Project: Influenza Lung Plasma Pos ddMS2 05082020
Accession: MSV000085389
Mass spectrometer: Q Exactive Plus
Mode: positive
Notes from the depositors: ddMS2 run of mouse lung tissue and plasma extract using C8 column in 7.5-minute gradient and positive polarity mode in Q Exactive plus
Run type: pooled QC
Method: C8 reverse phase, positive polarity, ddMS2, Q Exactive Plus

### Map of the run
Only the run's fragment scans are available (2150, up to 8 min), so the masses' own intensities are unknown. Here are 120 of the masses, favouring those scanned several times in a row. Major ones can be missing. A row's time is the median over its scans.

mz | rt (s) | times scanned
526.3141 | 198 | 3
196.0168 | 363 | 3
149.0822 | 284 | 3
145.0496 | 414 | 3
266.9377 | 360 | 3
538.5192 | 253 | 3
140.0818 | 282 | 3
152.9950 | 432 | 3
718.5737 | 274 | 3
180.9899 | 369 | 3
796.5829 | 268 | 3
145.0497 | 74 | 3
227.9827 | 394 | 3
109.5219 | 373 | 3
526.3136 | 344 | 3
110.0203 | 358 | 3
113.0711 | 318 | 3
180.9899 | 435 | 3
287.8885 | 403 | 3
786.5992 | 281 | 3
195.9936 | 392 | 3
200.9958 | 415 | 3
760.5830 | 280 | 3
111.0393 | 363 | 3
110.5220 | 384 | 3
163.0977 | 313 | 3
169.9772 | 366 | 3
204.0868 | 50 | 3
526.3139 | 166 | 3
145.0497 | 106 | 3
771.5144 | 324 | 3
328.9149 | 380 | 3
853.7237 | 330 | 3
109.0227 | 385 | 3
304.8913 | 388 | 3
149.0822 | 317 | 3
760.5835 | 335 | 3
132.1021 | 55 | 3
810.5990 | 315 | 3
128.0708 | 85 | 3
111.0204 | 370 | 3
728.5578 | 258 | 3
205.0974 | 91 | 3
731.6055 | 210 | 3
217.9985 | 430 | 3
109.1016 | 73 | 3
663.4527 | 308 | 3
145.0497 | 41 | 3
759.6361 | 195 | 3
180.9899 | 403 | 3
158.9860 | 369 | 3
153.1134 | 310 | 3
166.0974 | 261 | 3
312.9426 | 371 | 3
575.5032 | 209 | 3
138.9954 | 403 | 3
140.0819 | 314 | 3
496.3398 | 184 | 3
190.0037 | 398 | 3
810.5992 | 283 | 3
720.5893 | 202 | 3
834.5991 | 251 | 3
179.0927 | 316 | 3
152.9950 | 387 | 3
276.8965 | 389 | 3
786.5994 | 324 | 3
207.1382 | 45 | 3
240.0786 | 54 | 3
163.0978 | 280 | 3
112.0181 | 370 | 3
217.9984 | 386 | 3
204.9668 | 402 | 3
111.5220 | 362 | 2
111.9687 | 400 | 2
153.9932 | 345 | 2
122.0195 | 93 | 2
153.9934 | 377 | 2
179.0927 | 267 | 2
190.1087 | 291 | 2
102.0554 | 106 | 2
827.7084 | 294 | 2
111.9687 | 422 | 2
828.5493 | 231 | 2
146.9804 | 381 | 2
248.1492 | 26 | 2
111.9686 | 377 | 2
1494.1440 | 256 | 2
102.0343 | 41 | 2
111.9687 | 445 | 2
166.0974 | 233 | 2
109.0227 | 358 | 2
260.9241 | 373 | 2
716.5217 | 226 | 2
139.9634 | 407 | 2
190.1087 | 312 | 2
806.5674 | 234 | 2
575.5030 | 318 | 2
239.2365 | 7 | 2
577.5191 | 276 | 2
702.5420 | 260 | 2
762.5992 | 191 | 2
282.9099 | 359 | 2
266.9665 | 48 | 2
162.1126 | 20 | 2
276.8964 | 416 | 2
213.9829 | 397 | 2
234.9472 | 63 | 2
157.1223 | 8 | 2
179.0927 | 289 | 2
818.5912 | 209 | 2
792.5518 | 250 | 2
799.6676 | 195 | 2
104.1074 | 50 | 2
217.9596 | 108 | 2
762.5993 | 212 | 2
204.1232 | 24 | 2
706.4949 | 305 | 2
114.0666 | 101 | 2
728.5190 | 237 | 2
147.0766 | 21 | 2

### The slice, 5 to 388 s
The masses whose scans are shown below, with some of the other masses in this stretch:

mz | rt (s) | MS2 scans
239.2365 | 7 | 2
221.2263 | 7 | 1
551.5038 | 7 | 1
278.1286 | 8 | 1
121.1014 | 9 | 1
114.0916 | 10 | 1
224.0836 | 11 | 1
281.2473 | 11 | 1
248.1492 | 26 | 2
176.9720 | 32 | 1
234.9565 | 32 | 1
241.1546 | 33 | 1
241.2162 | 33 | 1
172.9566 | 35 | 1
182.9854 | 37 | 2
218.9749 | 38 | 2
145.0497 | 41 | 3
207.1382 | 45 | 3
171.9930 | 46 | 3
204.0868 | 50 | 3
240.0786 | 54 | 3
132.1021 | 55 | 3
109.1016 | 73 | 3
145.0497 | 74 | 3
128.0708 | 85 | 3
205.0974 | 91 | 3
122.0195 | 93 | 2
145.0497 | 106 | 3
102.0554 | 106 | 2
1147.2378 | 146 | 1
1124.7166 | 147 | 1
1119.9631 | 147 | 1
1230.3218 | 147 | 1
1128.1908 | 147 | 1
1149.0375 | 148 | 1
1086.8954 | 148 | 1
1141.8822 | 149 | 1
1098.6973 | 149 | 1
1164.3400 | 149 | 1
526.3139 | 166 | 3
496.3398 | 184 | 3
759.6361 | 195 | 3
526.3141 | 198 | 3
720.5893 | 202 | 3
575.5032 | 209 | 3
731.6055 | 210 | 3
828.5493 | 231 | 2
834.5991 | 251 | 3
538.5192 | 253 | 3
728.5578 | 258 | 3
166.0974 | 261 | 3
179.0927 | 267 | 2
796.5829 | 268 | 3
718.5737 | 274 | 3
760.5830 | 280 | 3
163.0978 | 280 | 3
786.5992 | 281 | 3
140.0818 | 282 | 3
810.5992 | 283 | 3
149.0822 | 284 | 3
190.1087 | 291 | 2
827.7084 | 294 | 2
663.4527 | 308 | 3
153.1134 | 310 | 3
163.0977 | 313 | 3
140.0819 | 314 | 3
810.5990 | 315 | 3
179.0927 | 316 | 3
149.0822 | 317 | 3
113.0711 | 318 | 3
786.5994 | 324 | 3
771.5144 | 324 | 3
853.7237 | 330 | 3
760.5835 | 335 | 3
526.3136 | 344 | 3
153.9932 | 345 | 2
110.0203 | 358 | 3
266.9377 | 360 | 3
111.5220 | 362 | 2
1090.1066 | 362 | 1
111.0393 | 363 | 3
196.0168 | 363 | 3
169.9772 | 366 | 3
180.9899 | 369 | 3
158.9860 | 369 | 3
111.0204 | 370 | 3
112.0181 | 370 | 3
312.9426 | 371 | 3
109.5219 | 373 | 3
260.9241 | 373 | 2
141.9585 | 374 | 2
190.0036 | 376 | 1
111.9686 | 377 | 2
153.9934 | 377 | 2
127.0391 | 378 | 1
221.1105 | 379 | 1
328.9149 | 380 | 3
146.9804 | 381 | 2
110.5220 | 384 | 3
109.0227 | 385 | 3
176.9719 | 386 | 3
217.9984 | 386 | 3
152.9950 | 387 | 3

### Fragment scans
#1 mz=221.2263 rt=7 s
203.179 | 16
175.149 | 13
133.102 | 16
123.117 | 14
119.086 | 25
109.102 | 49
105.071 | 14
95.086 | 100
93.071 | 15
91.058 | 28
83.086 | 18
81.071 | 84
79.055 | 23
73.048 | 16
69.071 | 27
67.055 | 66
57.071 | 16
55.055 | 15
Ion formula C16H29+; adduct and structure open.

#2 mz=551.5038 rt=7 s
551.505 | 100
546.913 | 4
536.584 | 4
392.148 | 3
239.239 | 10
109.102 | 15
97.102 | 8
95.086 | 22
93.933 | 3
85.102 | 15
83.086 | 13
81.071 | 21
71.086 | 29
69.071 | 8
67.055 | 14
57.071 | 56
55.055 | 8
Assigned product ions: 95.086 C7H11+, 81.071 C6H9+, 71.086 C5H11+, 57.071 C4H9+. Ion formula C35H67O4+; adduct and structure open. Likely class: Glycerolipids.

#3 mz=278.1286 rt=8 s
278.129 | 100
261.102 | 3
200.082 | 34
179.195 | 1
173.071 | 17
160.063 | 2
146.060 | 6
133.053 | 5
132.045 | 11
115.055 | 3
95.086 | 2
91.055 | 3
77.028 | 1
Fragment formulas: 200.082 C11H10N3O+, 173.071 C10H9N2O+, 146.060 C9H8NO+, 132.045 C8H6NO+. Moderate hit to Coelenteramine, c1(N)ncc(-c2ccc(O)cc2)nc1Cc1ccccc1; C17H15N3O as [M+H]+. The formula is firmer than the structure.

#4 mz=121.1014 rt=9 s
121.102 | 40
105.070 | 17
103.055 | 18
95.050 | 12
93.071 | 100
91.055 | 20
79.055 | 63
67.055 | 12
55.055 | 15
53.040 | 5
Ion formula C9H13+; adduct and structure open.
Ranked candidates for C9H14O [M+H-H2O]+: cyclonona-2,6-dien-1-ol, OC1C=CCCC=CCC1 (0.06); nona-3,5,7-trien-2-ol, CC=CC=CC=CC(C)O (0.03); something else (0.91)

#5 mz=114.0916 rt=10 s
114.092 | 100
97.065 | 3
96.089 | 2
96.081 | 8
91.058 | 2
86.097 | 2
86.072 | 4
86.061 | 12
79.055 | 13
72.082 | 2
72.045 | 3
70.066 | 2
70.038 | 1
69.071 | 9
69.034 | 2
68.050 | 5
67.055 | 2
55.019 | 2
Fragments: 96.081 C6H10N+, 86.061 C4H8NO+, 79.055 C6H7+, 72.045 C3H6NO+, 69.071 C5H9+, 68.050 C4H6N+. Ion formula C6H12NO+; adduct and structure open.

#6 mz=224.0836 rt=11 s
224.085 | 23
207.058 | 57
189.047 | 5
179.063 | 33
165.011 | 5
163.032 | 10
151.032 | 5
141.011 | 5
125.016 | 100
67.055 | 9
Peaks explained: 207.058 C12H12ClO+, 179.063 C11H12Cl+, 163.032 C10H8Cl+, 125.016 C7H6Cl+. Level 2: Norketamine | C12H14ClNO | [M+H]+ | NC1(c2ccccc2Cl)CCCCC1=O

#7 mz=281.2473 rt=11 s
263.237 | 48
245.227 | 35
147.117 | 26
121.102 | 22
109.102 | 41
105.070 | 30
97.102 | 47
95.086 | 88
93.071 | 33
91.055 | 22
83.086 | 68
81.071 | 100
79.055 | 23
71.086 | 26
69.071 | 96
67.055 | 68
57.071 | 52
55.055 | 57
Fragments: 95.086 C7H11+, 81.071 C6H9+, 69.071 C5H9+. Ion formula C18H33O2+; adduct and structure open. Likely class: Fatty Acyls.

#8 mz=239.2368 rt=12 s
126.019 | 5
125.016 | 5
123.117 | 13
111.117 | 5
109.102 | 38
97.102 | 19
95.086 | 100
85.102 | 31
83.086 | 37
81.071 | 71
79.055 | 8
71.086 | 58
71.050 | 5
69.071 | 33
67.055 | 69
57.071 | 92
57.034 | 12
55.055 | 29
Fragments: 95.086 C7H11+, 81.071 C6H9+, 57.071 C4H9+. Ion formula C16H31O+; adduct and structure open.

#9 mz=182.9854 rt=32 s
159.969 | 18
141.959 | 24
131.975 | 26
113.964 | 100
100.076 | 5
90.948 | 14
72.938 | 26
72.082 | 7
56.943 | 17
Reads as inorganic or metal-containing ion.

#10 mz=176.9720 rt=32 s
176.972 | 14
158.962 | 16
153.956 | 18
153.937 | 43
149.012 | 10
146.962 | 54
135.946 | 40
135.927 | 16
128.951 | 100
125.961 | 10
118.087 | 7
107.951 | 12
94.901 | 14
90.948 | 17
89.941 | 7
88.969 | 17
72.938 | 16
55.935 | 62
Reads as inorganic or metal-containing ion.

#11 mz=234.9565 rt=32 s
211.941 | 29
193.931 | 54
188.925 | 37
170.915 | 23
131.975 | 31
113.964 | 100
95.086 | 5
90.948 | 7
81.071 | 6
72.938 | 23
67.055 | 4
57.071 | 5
Reads as inorganic or metal-containing ion.

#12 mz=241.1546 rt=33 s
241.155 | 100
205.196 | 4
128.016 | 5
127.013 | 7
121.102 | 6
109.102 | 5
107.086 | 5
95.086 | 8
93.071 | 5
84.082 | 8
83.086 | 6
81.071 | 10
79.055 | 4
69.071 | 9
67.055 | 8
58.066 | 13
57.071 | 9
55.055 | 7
Assigned product ions: 81.071 C6H9+, 69.071 C5H9+, 58.066 C3H8N+. Tentative composition C12H21N2O3+.

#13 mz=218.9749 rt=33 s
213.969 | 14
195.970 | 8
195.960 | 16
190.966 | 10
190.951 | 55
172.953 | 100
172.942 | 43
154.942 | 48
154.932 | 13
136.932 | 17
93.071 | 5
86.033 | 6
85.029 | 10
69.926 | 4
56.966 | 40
Reads as inorganic or metal-containing ion.

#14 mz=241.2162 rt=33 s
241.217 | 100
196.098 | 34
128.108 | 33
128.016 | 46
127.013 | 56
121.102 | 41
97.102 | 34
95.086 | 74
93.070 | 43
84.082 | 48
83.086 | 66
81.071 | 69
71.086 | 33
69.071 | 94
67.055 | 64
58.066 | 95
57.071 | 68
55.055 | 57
Low-mass fragments fit 95.086 C7H11+, 83.086 C6H11+, 81.071 C6H9+, 69.071 C5H9+, 57.071 C4H9+.

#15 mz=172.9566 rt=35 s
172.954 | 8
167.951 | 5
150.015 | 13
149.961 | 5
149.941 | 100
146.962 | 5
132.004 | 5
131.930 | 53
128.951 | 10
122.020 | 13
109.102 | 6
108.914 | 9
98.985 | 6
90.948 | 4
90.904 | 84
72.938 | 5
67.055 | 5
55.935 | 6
Reads as inorganic or metal-containing ion.

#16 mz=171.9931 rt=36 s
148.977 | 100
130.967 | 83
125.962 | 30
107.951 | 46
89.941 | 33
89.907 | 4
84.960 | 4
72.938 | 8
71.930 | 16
Reads as inorganic or metal-containing ion.

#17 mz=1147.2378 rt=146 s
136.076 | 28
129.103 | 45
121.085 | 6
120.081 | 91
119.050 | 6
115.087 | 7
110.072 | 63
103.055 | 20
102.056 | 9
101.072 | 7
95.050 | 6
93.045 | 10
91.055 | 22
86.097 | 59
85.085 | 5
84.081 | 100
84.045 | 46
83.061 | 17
Low-mass fragments fit 120.081 C8H10N+, 110.072 C5H8N3+, 86.097 C5H12N+, 84.081 C5H10N+, 84.045 C4H6NO+. Often a marker: 120.081 (phenylalanine immonium), 110.072 (histidine immonium), 86.097 (leucine or isoleucine immonium); isomers are possible.

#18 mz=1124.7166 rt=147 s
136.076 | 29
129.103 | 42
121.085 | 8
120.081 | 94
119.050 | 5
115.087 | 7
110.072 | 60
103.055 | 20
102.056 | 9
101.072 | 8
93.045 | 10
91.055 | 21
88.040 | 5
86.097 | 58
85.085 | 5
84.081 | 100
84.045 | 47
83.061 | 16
Low-mass fragments fit 120.081 C8H10N+, 110.072 C5H8N3+, 86.097 C5H12N+, 84.081 C5H10N+, 84.045 C4H6NO+. Often a marker: 120.081 (phenylalanine immonium), 110.072 (histidine immonium), 86.097 (leucine or isoleucine immonium); isomers are possible.

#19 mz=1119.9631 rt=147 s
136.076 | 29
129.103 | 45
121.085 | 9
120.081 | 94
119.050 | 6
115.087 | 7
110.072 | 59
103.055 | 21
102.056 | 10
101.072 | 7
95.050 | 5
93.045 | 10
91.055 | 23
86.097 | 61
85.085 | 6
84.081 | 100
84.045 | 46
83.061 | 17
Low-mass fragments fit 120.081 C8H10N+, 110.072 C5H8N3+, 86.097 C5H12N+, 84.081 C5H10N+, 84.045 C4H6NO+. Often a marker: 120.081 (phenylalanine immonium), 110.072 (histidine immonium), 86.097 (leucine or isoleucine immonium); isomers are possible.

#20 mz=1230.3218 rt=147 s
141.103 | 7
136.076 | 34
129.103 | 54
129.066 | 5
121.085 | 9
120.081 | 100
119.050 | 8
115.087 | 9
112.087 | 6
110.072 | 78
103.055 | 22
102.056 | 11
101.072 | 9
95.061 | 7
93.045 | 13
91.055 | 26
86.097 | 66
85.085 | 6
Low-mass fragments fit 120.081 C8H10N+, 110.072 C5H8N3+, 103.055 C8H7+, 91.055 C7H7+, 86.097 C5H12N+. Often a marker: 120.081 (phenylalanine immonium), 110.072 (histidine immonium), 91.055 (benzyl or tropylium); isomers are possible.

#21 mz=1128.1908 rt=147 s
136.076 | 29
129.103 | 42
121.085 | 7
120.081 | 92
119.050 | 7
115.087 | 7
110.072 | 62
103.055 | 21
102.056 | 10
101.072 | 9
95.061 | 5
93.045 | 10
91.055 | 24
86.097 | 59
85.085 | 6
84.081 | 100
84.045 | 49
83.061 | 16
Low-mass fragments fit 120.081 C8H10N+, 110.072 C5H8N3+, 86.097 C5H12N+, 84.081 C5H10N+, 84.045 C4H6NO+. Often a marker: 120.081 (phenylalanine immonium), 110.072 (histidine immonium), 86.097 (leucine or isoleucine immonium); isomers are possible.

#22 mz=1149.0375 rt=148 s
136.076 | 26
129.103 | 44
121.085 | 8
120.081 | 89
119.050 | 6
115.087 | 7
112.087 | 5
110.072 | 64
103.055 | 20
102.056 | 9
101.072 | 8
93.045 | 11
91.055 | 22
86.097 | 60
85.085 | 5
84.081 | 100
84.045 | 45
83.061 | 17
Low-mass fragments fit 120.081 C8H10N+, 110.072 C5H8N3+, 86.097 C5H12N+, 84.081 C5H10N+, 84.045 C4H6NO+. Often a marker: 120.081 (phenylalanine immonium), 110.072 (histidine immonium), 86.097 (leucine or isoleucine immonium); isomers are possible.

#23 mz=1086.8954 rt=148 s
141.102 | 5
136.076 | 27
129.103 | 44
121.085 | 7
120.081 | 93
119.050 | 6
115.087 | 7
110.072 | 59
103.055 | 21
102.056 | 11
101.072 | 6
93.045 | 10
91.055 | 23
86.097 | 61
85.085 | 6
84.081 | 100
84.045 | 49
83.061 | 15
Low-mass fragments fit 120.081 C8H10N+, 110.072 C5H8N3+, 86.097 C5H12N+, 84.081 C5H10N+, 84.045 C4H6NO+. Often a marker: 120.081 (phenylalanine immonium), 110.072 (histidine immonium), 86.097 (leucine or isoleucine immonium); isomers are possible.

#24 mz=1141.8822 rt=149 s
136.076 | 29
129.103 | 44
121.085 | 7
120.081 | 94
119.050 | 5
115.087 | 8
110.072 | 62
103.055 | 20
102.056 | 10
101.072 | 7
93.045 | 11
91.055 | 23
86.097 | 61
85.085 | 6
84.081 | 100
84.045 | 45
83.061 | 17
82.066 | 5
Low-mass fragments fit 120.081 C8H10N+, 110.072 C5H8N3+, 86.097 C5H12N+, 84.081 C5H10N+, 84.045 C4H6NO+. Often a marker: 120.081 (phenylalanine immonium), 110.072 (histidine immonium), 86.097 (leucine or isoleucine immonium); isomers are possible.

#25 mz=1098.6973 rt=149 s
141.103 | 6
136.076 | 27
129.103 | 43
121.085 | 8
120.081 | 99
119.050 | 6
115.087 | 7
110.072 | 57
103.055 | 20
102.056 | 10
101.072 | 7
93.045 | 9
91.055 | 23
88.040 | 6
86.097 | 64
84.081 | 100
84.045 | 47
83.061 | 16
Low-mass fragments fit 120.081 C8H10N+, 110.072 C5H8N3+, 86.097 C5H12N+, 84.081 C5H10N+, 84.045 C4H6NO+. Often a marker: 120.081 (phenylalanine immonium), 110.072 (histidine immonium), 86.097 (leucine or isoleucine immonium); isomers are possible.

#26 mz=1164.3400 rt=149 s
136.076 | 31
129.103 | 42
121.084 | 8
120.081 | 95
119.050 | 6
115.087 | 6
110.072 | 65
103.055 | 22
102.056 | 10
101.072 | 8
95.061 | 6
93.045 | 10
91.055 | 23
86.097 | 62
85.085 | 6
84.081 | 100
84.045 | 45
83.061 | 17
Low-mass fragments fit 120.081 C8H10N+, 110.072 C5H8N3+, 86.097 C5H12N+, 84.081 C5H10N+, 84.045 C4H6NO+. Often a marker: 120.081 (phenylalanine immonium), 110.072 (histidine immonium), 86.097 (leucine or isoleucine immonium); isomers are possible.

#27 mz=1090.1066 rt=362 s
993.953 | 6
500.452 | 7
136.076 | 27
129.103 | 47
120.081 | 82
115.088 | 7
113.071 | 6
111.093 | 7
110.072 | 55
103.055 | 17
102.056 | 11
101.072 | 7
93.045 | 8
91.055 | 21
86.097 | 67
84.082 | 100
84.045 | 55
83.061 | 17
Low-mass fragments fit 120.081 C8H10N+, 110.072 C5H8N3+, 86.097 C5H12N+, 84.082 C5H10N+, 84.045 C4H6NO+. Often a marker: 120.081 (phenylalanine immonium), 110.072 (histidine immonium), 86.097 (leucine or isoleucine immonium); isomers are possible.

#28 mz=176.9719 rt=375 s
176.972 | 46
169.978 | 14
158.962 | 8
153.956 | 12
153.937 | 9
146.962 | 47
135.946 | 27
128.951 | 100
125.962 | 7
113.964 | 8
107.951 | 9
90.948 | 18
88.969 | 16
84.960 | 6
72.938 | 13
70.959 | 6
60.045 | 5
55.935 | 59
Reads as inorganic or metal-containing ion.

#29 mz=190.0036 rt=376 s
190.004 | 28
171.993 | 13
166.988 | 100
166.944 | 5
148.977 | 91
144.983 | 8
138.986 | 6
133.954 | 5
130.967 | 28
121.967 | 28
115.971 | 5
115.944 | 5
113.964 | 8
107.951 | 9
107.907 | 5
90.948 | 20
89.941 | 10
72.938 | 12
Reads as inorganic or metal-containing ion.

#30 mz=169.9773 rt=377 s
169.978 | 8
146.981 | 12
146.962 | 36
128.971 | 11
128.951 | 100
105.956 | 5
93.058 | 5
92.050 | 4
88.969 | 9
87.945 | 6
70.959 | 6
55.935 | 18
Reads as inorganic or metal-containing ion.

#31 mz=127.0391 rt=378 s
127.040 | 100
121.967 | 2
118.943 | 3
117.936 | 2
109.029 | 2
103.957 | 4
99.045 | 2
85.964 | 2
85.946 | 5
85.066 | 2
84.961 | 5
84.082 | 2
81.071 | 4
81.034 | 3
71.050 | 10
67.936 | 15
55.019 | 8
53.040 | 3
Losses from the precursor: H2O to 109.029, CO to 99.045, CH2O2 to 81.034, C2H2O3 to 53.040. Low-mass fragments fit 109.029 C6H5O2+, 81.034 C5H5O+, 71.050 C4H7O+, 55.019 C3H3O+, 53.040 C4H5+.

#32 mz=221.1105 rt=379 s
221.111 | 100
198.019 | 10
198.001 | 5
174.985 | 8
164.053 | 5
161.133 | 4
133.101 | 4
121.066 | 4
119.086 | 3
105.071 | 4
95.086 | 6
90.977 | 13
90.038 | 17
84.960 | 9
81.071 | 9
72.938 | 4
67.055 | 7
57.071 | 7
Assigned product ions: 90.038 C3H8NS+, 81.071 C6H9+. Likely Xylazine, Cc1cccc(C)c1NC1=NCCCS1 (C12H16N2S, [M+H]+).
Ranked candidates for C12H16N2S [M+H]+: Xylazine, Cc1cccc(C)c1NC1=NCCCS1 (0.83); something else (0.17)

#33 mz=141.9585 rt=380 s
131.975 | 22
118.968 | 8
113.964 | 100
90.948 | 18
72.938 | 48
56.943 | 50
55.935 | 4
Reads as inorganic or metal-containing ion.

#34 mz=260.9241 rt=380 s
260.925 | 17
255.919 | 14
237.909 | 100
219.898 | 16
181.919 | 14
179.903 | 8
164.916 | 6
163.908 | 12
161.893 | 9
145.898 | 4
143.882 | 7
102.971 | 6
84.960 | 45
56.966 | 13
Reads as inorganic or metal-containing ion.

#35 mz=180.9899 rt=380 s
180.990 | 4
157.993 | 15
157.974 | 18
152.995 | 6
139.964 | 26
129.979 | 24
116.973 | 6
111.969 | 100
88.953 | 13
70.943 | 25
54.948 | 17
Reads as inorganic or metal-containing ion.

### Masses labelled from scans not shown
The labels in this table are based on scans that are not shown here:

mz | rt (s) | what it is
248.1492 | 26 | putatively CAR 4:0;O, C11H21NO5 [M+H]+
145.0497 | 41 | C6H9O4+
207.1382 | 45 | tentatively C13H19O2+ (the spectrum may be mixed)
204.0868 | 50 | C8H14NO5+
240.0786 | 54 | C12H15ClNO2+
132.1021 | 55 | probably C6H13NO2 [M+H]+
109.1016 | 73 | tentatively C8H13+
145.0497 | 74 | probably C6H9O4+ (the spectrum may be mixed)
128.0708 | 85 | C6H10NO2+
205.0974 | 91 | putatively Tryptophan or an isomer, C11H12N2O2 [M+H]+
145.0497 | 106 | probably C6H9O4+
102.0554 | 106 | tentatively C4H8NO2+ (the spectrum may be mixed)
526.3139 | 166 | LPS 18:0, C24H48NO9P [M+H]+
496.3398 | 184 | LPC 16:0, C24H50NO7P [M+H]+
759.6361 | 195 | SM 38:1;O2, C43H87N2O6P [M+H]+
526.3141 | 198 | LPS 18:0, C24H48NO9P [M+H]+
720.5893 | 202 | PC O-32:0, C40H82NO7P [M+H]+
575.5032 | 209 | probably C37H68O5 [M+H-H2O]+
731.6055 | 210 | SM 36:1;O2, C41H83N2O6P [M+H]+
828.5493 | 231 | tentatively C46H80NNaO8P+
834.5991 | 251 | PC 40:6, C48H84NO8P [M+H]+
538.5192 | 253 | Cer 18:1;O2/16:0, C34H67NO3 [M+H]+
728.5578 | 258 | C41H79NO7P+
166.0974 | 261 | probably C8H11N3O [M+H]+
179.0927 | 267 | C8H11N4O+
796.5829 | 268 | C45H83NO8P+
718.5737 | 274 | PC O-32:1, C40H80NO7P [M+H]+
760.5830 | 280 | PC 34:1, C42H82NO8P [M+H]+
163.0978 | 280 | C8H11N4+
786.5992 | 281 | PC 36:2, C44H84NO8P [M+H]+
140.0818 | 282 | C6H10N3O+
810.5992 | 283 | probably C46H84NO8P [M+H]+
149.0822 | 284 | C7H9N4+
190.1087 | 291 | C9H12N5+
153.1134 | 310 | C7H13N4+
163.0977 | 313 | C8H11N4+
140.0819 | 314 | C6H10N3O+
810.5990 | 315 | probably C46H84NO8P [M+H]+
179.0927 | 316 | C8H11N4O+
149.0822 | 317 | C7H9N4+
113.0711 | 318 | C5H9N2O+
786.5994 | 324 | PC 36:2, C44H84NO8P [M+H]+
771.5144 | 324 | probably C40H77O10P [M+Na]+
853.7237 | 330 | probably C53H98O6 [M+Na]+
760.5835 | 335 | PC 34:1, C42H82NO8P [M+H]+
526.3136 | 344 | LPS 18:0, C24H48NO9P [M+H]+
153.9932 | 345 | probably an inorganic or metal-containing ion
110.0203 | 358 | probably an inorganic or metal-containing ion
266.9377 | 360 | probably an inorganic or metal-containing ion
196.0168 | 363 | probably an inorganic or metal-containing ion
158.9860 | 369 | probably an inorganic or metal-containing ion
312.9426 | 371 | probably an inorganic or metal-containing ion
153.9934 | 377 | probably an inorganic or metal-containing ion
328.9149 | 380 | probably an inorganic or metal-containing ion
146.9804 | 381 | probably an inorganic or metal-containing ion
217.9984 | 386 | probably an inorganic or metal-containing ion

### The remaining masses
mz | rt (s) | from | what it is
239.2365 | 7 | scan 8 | C16H31O+
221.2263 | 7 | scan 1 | C16H29+
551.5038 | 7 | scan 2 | C35H67O4+
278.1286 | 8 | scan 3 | tentatively Coelenteramine or an isomer, C17H15N3O [M+H]+
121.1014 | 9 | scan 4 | C9H13+
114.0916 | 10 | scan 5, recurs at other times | C6H12NO+ (perhaps background, or a peak's tail)
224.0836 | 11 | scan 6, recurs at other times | putatively Norketamine, C12H14ClNO [M+H]+ (perhaps background, or a peak's tail)
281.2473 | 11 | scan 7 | C18H33O2+
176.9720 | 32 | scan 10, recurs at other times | probably an inorganic or metal-containing ion (perhaps background, or a peak's tail)
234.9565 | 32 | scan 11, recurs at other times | probably an inorganic or metal-containing ion (perhaps background, or a peak's tail)
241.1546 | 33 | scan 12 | tentatively C12H21N2O3+
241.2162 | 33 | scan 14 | unlabelled
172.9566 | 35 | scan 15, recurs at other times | probably an inorganic or metal-containing ion (perhaps background, or a peak's tail)
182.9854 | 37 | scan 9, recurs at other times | probably an inorganic or metal-containing ion (perhaps background, or a peak's tail)
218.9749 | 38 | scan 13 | probably an inorganic or metal-containing ion
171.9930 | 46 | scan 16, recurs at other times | probably an inorganic or metal-containing ion (perhaps background, or a peak's tail)
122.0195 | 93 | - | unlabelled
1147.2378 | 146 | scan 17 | unlabelled
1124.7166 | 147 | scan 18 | unlabelled
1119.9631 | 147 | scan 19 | unlabelled
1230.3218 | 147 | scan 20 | unlabelled
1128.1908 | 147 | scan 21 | unlabelled
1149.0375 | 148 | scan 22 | unlabelled
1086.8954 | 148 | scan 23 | unlabelled
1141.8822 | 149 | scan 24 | unlabelled
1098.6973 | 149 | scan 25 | unlabelled
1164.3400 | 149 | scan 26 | unlabelled
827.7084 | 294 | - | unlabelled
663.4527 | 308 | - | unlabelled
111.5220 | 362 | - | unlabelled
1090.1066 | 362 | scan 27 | unlabelled
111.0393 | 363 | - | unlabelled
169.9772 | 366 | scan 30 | probably an inorganic or metal-containing ion
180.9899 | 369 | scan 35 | probably an inorganic or metal-containing ion
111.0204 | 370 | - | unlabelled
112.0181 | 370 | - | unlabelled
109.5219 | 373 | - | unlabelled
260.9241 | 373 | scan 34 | probably an inorganic or metal-containing ion
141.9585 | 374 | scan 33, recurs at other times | probably an inorganic or metal-containing ion (perhaps background, or a peak's tail)
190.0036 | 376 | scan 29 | probably an inorganic or metal-containing ion
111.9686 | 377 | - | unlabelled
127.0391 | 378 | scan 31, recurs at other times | unlabelled (perhaps background, or a peak's tail)
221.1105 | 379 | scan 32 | likely Xylazine, C12H16N2S [M+H]+
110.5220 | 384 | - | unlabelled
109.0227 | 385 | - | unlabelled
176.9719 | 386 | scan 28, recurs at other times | probably an inorganic or metal-containing ion (perhaps background, or a peak's tail)
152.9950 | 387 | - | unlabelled